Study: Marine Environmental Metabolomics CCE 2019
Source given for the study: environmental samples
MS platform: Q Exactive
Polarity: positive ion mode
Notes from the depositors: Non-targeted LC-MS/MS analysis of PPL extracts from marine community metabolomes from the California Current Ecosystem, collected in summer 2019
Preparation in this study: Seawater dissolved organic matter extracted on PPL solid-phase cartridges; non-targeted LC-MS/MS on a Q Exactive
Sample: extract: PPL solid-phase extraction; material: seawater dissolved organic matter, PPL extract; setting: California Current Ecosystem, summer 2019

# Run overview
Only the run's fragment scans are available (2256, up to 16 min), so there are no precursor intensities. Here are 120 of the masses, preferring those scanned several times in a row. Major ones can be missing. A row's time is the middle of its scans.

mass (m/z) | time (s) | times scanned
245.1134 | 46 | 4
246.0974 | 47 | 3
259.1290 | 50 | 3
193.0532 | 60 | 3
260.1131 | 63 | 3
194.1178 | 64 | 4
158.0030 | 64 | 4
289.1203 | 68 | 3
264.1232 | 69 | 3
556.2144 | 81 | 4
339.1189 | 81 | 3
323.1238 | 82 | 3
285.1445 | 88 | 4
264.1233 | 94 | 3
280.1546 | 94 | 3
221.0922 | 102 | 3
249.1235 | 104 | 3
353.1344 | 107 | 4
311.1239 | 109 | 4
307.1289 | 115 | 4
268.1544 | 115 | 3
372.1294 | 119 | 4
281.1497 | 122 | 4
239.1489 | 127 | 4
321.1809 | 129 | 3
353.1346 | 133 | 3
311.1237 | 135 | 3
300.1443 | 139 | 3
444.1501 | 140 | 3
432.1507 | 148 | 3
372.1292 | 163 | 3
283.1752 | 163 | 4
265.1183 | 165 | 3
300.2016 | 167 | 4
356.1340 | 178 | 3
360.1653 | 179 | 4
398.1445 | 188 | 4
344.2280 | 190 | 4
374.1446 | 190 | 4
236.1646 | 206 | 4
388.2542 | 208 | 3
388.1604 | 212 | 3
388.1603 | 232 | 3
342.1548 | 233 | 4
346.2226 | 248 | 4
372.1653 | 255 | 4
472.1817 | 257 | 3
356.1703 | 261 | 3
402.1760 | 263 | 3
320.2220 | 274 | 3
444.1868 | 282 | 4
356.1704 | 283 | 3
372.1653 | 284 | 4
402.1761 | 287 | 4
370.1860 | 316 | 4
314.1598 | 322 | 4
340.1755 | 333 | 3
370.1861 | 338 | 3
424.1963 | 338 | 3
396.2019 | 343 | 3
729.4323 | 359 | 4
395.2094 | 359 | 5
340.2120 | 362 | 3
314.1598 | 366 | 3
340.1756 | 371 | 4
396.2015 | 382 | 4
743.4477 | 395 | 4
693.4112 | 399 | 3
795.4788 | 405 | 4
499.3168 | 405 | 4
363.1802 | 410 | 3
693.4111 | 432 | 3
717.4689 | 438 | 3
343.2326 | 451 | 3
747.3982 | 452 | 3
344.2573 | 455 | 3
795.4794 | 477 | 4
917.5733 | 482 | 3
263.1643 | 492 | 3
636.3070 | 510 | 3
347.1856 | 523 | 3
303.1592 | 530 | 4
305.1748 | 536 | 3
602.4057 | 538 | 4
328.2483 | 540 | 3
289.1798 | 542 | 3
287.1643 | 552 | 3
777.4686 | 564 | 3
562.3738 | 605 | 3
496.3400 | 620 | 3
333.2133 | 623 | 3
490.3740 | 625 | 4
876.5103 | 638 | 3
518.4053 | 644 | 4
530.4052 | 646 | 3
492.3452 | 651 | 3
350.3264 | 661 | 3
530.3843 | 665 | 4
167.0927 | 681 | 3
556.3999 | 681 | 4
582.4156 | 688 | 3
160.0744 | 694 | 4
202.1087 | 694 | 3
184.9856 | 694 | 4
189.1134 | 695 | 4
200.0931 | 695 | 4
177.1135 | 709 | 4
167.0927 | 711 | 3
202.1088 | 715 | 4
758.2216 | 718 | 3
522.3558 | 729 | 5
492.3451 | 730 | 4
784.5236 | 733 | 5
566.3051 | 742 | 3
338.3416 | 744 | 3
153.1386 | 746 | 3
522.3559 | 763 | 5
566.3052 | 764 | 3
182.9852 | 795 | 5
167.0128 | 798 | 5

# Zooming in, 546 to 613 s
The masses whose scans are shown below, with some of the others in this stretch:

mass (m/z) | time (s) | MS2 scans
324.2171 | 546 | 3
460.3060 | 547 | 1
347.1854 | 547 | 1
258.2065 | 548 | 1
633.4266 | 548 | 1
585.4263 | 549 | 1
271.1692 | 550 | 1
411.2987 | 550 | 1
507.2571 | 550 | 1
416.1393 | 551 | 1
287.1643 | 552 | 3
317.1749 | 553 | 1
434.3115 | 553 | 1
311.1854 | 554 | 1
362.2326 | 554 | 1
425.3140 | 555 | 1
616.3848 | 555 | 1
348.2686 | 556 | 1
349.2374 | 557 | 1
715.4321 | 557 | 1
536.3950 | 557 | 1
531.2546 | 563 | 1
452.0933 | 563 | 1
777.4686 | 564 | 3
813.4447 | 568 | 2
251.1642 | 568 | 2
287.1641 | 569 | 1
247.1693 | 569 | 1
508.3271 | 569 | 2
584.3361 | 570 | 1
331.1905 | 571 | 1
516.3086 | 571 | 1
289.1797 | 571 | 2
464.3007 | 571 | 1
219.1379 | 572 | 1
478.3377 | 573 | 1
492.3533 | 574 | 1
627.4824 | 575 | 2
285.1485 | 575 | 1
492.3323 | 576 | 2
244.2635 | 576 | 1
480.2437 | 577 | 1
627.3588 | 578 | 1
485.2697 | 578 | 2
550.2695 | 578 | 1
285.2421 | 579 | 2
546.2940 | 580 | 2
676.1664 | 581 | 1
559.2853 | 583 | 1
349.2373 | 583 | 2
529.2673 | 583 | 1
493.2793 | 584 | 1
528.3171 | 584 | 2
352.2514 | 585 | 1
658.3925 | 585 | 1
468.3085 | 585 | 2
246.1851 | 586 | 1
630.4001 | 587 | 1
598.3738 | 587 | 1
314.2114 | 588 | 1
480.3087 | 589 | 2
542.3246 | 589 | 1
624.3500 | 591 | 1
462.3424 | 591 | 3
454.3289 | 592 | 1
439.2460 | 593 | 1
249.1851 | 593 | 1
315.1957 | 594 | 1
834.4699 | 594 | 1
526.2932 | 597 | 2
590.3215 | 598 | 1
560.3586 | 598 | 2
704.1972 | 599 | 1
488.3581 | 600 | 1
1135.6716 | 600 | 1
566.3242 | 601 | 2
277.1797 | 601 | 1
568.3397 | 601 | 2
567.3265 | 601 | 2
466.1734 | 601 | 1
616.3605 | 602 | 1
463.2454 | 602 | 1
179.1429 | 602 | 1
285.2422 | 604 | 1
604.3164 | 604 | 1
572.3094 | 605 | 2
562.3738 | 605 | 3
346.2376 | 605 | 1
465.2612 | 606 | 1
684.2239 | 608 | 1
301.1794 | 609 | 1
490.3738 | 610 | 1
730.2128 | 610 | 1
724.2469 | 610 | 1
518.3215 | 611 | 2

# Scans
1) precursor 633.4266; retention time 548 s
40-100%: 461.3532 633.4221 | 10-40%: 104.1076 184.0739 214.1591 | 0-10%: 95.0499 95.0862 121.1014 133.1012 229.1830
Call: Small ions: 121.1014 C9H13+, 104.1076 C5H14NO+, 95.0862 C7H11+, 95.0499 C6H7O+. Possible markers: 104.1076 (choline). Tentative formulas, best first: C39H57N2O5+ 0.43. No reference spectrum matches.

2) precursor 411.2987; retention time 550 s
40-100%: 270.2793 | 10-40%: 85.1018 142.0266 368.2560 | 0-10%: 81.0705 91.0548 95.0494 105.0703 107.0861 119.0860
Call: Likely formula C19H43N2O5P ([M+H]+, ion C19H44N2O5P+). (p = 0.83).
Structure candidates for C19H43N2O5P [M+H]+, most likely first: CCCCCCCCCCCCCCOCC(N)COP(=O)(O)OCCN (in silico): 0.16 | other: 0.84

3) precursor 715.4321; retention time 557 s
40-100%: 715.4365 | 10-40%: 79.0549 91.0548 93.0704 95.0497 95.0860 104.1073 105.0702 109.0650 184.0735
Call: Small ions: 109.0650 C7H9O+, 105.0702 C8H9+, 104.1073 C5H14NO+, 95.0497 C6H7O+, 93.0704 C7H9+. Possible markers: 104.1073 (choline). Tentative formulas, best first: C43H59N2O7+ 0.18. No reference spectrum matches.

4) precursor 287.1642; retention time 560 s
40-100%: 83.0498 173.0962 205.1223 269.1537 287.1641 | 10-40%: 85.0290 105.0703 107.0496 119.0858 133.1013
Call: Precursor loses H2O to 269.1537. Ion formula C18H23O3+; adduct and structure open. A better scan would help confirm this. (p = 0.97)

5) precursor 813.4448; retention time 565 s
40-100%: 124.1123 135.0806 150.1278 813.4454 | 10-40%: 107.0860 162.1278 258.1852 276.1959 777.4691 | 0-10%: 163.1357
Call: Precursor loses HCl to 777.4691. Small ions: 162.1278 C11H16N+, 150.1278 C10H16N+, 135.0806 C9H11O+, 124.1123 C8H14N+, 107.0860 C8H11+. No formula scored well. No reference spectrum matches.

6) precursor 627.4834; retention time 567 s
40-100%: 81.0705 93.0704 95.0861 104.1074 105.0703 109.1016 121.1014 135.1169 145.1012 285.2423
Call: Ion formula probably C36H67O8+. (p = 0.50)

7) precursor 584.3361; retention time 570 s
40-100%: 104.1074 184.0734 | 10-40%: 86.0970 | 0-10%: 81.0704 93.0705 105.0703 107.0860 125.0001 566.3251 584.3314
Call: Ion formula probably C30H51NO8P+. (p = 0.86)

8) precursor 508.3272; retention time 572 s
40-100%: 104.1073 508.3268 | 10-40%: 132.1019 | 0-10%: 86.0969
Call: Likely CCC=CCC=CCC=CCC=CCC=CCC(=O)OCC(O)COC(OCC[N+](C)(C)C)C(=O)[O-] or a close isomer (C28H45NO7, [M+H]+). (p = 0.71)

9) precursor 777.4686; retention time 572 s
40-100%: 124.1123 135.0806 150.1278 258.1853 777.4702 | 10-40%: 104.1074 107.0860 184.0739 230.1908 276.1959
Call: Small ions: 150.1278 C10H16N+, 135.0806 C9H11O+, 124.1123 C8H14N+, 107.0860 C8H11+, 104.1074 C5H14NO+. No formula scored well. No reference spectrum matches.

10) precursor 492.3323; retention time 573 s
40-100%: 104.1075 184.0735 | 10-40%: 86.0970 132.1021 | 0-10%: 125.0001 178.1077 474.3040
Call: Small ions: 132.1021 C6H14NO2+, 104.1075 C5H14NO+, 86.0970 C5H12N+. Possible markers: 104.1075 (choline). Tentative formulas, best first: C28H46NO6+ 0.89. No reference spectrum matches.

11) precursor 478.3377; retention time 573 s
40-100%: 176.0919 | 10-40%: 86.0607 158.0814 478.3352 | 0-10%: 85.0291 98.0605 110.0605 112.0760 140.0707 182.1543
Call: Ion formula probably C24H48NO8+. (p = 0.65)

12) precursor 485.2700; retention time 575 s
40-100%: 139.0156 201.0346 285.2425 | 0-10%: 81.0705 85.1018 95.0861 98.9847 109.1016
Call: Small ions: 95.0861 C7H11+, 81.0705 C6H9+. No formula scored well. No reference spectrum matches.

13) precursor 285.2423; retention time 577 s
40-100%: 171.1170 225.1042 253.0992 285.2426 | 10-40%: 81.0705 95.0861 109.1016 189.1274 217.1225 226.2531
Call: Ion formula C17H33O3+; adduct and structure open. A better scan would help confirm this. Much of the strong signal is not assigned to this ion.

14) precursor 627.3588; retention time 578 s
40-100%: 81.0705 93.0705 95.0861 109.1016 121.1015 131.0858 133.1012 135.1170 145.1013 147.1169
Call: Small ions: 135.1170 C10H15+, 121.1015 C9H13+, 95.0861 C7H11+, 93.0705 C7H9+, 81.0705 C6H9+. No formula scored well. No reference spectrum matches.

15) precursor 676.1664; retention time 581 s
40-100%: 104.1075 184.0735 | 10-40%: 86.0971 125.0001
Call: Small ions: 104.1075 C5H14NO+, 86.0971 C5H12N+. Possible markers: 104.1075 (choline). No formula scored well. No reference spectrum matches.

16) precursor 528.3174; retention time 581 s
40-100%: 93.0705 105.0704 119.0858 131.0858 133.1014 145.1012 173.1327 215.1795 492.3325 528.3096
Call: Small ions: 173.1327 C13H17+, 131.0858 C10H11+, 119.0858 C9H11+, 105.0704 C8H9+, 93.0705 C7H9+. No formula scored well. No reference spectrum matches.

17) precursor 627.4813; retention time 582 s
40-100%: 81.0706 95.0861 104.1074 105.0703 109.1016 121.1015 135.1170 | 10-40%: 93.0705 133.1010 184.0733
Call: Small ions: 121.1015 C9H13+, 105.0703 C8H9+, 104.1074 C5H14NO+, 95.0861 C7H11+, 81.0706 C6H9+. Possible markers: 104.1074 (choline). No formula scored well. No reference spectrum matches.

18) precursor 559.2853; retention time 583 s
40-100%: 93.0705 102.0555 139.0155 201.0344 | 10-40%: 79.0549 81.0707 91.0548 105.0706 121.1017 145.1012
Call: Ion formula probably C28H48O7PS+. A better scan would help confirm this. (p = 0.83)

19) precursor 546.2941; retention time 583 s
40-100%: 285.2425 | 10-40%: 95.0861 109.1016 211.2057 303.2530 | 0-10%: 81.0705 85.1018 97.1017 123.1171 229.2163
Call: A weak lead: SQMG 14:0, C23H44O11S, [M+NH4]+. (p = 0.67)

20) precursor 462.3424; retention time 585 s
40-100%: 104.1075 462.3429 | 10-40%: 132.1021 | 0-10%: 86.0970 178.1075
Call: Ion formula C24H48NO7+; adduct and structure open. (p = 0.90)

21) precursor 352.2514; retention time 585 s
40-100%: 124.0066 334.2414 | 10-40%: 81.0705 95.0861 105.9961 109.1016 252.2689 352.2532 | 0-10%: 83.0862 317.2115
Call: Likely formula C17H37NO4S ([M+H]+, ion C17H38NO4S+). (p = 0.96) Likely class: Organic sulfonic acids and derivatives.

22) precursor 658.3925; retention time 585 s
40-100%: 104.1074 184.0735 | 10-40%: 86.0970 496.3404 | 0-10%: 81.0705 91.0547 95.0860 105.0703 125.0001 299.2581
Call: Precursor loses C6H10O5 to 496.3404. Likely formula C30H61NO12P ([M]+, ion C30H61NO12P+). (p = 0.75).
Structure candidates for C30H61NO12P [M]+, most likely first: CCCCCCCCCCCCCCCC(=O)OC(COC1OC(CO)C(O)C(O)C1O)COP(=O)(O)OCC[N+](C)(C)C: 0.37 | other: 0.63

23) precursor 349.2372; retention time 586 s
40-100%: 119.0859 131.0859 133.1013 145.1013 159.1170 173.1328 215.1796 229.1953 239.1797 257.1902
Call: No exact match. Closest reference: 7-hydroxy-10-(hydroxymethyl)-4,8,11,15-tetramethylbicyclo[11.2.0]pentadeca-4,8,14-trien-6-one, CC1=CC(=O)C(O)C(C)=CC(CO)C(C)CC2C=C(C)C2CC1 ([M+H]+ 319.2268), shifted by +30.0106 (+CH2O). So [M+H]+ of C21H32O4. The link is tentative.

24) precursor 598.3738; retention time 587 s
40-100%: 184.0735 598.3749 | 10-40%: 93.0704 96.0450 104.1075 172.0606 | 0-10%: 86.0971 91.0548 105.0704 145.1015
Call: The ion is best explained as C35H52NO7+.

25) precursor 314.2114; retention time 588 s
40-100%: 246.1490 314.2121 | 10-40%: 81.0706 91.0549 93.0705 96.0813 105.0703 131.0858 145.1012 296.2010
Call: Ion formula C20H28NO2+; adduct and structure open. (p = 1.00)

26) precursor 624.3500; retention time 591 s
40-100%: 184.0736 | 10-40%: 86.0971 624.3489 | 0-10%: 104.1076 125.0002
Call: Small ions: 104.1076 C5H14NO+, 86.0971 C5H12N+. Tentative formulas, best first: C29H55NO11P+ 0.23. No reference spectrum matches.

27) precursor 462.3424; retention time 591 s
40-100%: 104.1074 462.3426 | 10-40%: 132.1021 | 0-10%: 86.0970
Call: [M+H]+ of C24H47NO7; a weak lead is LDGCC 14:0, CCCCCCCCCCCCCC(=O)OCC(O)COC(OCC[N+](C)(C)C)C(=O)[O-] or something close to it. (p = 0.63)

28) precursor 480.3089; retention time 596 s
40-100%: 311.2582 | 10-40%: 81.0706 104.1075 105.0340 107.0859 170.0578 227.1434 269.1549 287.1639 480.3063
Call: Likely formula C23H46NO7P ([M+H]+, ion C23H47NO7P+). (p = 0.88).
Structure candidates for C23H46NO7P [M+H]+, most likely first: CCCCCCC=CCCCCCCCC(=O)OCC(O)COP(=O)(O)OCCN(C)C (in silico): 0.13 | other: 0.87

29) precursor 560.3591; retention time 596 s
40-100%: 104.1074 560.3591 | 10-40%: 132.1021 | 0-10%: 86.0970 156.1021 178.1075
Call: Small ions: 132.1021 C6H14NO2+, 104.1074 C5H14NO+. Possible markers: 104.1074 (choline). Tentative formulas, best first: C32H50NO7+ 0.57. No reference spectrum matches.

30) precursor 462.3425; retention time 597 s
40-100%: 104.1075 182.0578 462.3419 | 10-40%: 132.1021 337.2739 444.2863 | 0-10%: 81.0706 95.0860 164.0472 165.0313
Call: [M+H]+ of C24H47NO7; a weak lead is LDGCC 14:0, CCCCCCCCCCCCCC(=O)OCC(O)COC(OCC[N+](C)(C)C)C(=O)[O-] or something close to it. (p = 0.60).
Structure candidates for C24H47NO7 [M+H]+, most likely first: LDGCC 14:0, CCCCCCCCCCCCCC(=O)OCC(O)COC(OCC[N+](C)(C)C)C(=O)[O-]: 0.36 | other: 0.64

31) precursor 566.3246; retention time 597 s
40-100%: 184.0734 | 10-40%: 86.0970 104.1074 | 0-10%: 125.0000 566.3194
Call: A weak lead: PC 22:5, C30H50NO8P, [M+H-H2O]+. (p = 0.50)

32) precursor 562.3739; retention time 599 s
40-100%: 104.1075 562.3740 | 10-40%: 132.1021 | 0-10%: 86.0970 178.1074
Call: [M+H]+ of C32H51NO7; a weak lead is LDGCC 22:6, CCC=CCC=CCC=CCC=CCC=CCC=CCCC(=O)OCC(O)COC(OCC[N+](C)(C)C)C(=O)[O-] or something close to it. (p = 0.66)

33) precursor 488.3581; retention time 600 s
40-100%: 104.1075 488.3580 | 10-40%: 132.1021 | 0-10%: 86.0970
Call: Ion formula C26H50NO7+; adduct and structure open. (p = 0.91)

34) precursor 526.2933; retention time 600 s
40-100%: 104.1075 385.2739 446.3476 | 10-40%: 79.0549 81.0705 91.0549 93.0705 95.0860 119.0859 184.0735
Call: Ion formula probably C27H45NO7P+. (p = 0.85)

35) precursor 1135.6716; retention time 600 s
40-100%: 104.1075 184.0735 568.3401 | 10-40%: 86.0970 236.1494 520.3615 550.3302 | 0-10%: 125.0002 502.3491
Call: Ion formula probably C60H101N2O14P2+. (p = 0.81) Likely class: Glycerophospholipids.

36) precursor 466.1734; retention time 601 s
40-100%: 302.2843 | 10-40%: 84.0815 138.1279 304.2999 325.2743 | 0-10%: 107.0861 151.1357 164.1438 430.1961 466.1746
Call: Small ions: 138.1279 C9H16N+, 107.0861 C8H11+, 84.0815 C5H10N+. No formula scored well. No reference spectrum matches.

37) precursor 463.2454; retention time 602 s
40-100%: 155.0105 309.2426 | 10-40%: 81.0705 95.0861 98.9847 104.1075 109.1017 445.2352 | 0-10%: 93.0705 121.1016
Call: Ion formula probably C22H40O8P+. (p = 0.56)

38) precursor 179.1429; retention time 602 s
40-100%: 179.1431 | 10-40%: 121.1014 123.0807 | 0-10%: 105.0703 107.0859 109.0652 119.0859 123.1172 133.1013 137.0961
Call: Likely formula C12H18O ([M+H]+, ion C12H19O+). (p = 0.78)

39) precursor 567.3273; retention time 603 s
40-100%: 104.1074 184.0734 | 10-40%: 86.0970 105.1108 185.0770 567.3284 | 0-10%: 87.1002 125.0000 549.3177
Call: Small ions: 104.1074 C5H14NO+, 86.0970 C5H12N+. Possible markers: 104.1074 (choline). Tentative formulas, best first: C29H47N2O9+ 0.88. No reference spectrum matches.

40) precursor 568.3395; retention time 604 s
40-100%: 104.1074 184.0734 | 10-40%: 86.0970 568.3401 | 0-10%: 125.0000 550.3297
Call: Fragments are those of a lysophosphatidylcholine. Mass fits LPC 22:6, C30H50NO7P, as [M+H]+. The chain is known only by its carbons and double bonds.

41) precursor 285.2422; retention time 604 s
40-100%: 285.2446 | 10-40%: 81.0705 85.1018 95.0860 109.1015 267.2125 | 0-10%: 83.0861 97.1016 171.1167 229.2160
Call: Ion formula C17H33O3+; adduct and structure open. (p = 1.00)

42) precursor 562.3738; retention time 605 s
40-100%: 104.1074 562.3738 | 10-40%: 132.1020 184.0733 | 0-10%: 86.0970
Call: Ion formula probably C32H52NO7+. A better scan would help confirm this. (p = 0.79)

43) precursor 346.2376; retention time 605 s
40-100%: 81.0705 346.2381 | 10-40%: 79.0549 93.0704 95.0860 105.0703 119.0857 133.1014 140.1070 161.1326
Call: Ion formula C21H32NO3+; adduct and structure open. (p = 1.00)

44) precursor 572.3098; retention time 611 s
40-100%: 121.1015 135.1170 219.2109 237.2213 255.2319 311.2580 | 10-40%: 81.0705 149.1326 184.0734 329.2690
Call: Small ions: 149.1326 C11H17+, 135.1170 C10H15+, 121.1015 C9H13+, 81.0705 C6H9+. No formula scored well. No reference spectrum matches.

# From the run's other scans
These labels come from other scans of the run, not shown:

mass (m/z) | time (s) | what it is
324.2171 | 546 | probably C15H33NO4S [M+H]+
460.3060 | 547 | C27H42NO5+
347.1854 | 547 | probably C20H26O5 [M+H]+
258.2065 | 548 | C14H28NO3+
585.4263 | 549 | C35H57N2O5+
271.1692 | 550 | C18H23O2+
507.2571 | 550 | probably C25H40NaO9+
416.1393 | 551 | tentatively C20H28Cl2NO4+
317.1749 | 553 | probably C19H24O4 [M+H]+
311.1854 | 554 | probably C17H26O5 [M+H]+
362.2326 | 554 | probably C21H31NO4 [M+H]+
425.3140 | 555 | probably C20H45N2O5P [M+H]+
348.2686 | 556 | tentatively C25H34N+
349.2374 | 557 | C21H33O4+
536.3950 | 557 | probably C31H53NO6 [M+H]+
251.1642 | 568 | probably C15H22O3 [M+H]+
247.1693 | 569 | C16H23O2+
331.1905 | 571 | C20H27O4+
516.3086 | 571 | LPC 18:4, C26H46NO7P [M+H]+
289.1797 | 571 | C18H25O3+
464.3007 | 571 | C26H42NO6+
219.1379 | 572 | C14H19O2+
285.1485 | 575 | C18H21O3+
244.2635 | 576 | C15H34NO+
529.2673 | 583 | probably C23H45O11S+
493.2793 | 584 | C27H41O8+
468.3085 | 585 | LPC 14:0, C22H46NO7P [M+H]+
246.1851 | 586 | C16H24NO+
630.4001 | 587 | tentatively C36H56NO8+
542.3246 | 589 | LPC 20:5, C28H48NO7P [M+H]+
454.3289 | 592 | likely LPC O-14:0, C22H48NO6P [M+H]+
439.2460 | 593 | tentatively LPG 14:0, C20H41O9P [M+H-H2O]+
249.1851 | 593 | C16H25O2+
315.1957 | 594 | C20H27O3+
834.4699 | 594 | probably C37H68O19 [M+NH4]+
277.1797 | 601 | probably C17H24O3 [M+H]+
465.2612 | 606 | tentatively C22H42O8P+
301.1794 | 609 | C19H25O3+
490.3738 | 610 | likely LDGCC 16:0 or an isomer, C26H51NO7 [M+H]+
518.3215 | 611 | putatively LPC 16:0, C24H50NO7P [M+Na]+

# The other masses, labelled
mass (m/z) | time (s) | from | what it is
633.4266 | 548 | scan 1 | unknown
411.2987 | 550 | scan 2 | probably C19H43N2O5P [M+H]+
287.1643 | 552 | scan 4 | probably C18H23O3+
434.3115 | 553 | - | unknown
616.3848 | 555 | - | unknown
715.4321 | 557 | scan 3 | unknown
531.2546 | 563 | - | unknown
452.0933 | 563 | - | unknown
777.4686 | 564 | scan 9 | unknown
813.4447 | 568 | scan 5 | unknown
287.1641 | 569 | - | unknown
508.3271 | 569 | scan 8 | likely CCC=CCC=CCC=CCC=CCC=CCC(=O)OCC(O)COC(OCC[N+](C)(C)C)C(=O)[O-] or an isomer, C28H45NO7 [M+H]+
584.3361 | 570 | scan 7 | tentatively C30H51NO8P+
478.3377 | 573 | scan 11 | tentatively C24H48NO8+
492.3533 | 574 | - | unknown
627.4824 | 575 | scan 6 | tentatively C36H67O8+
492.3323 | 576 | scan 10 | unknown
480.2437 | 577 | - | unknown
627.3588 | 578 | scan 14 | unknown
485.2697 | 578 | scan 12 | unknown
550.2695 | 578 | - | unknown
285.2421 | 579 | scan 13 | probably C17H33O3+ (the spectrum may be mixed)
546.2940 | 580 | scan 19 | tentatively SQMG 14:0, C23H44O11S [M+NH4]+
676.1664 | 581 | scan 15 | unknown
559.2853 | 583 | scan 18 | tentatively C28H48O7PS+
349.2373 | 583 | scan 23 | probably C21H32O4 [M+H]+
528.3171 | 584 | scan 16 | unknown
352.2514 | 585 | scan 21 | probably C17H37NO4S [M+H]+
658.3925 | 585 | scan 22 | probably C30H61NO12P [M]+
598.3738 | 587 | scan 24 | C35H52NO7+
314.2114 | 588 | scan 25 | C20H28NO2+
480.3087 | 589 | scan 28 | probably C23H46NO7P [M+H]+
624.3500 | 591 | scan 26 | unknown
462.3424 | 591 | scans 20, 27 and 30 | tentatively LDGCC 14:0 or an isomer, C24H47NO7 [M+H]+
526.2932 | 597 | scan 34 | tentatively C27H45NO7P+
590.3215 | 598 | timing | probably [M+Na]+ of the molecule that gives 568.3397 (LPC 22:6)
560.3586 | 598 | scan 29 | unknown
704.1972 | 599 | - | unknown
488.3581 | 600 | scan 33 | C26H50NO7+
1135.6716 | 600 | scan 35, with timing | probably [2M+H]+ of the molecule that gives 568.3397 (LPC 22:6)
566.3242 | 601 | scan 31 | tentatively PC 22:5, C30H50NO8P [M+H-H2O]+
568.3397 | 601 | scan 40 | LPC 22:6, C30H50NO7P [M+H]+
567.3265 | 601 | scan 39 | unknown
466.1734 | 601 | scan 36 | unknown
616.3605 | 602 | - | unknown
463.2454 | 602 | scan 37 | tentatively C22H40O8P+
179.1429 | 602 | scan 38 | probably C12H18O [M+H]+
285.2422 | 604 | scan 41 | C17H33O3+
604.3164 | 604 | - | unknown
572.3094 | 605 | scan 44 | unknown
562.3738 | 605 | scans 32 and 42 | tentatively LDGCC 22:6 or an isomer, C32H51NO7 [M+H]+
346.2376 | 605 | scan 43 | C21H32NO3+
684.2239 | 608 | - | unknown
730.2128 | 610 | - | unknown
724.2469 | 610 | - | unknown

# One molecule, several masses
- At 601 s, 3 masses probably come from one molecule, LPC 22:6 (C30H50NO7P): 568.3397 [M+H]+, 590.3215 [M+Na]+ and 1135.6716 [2M+H]+.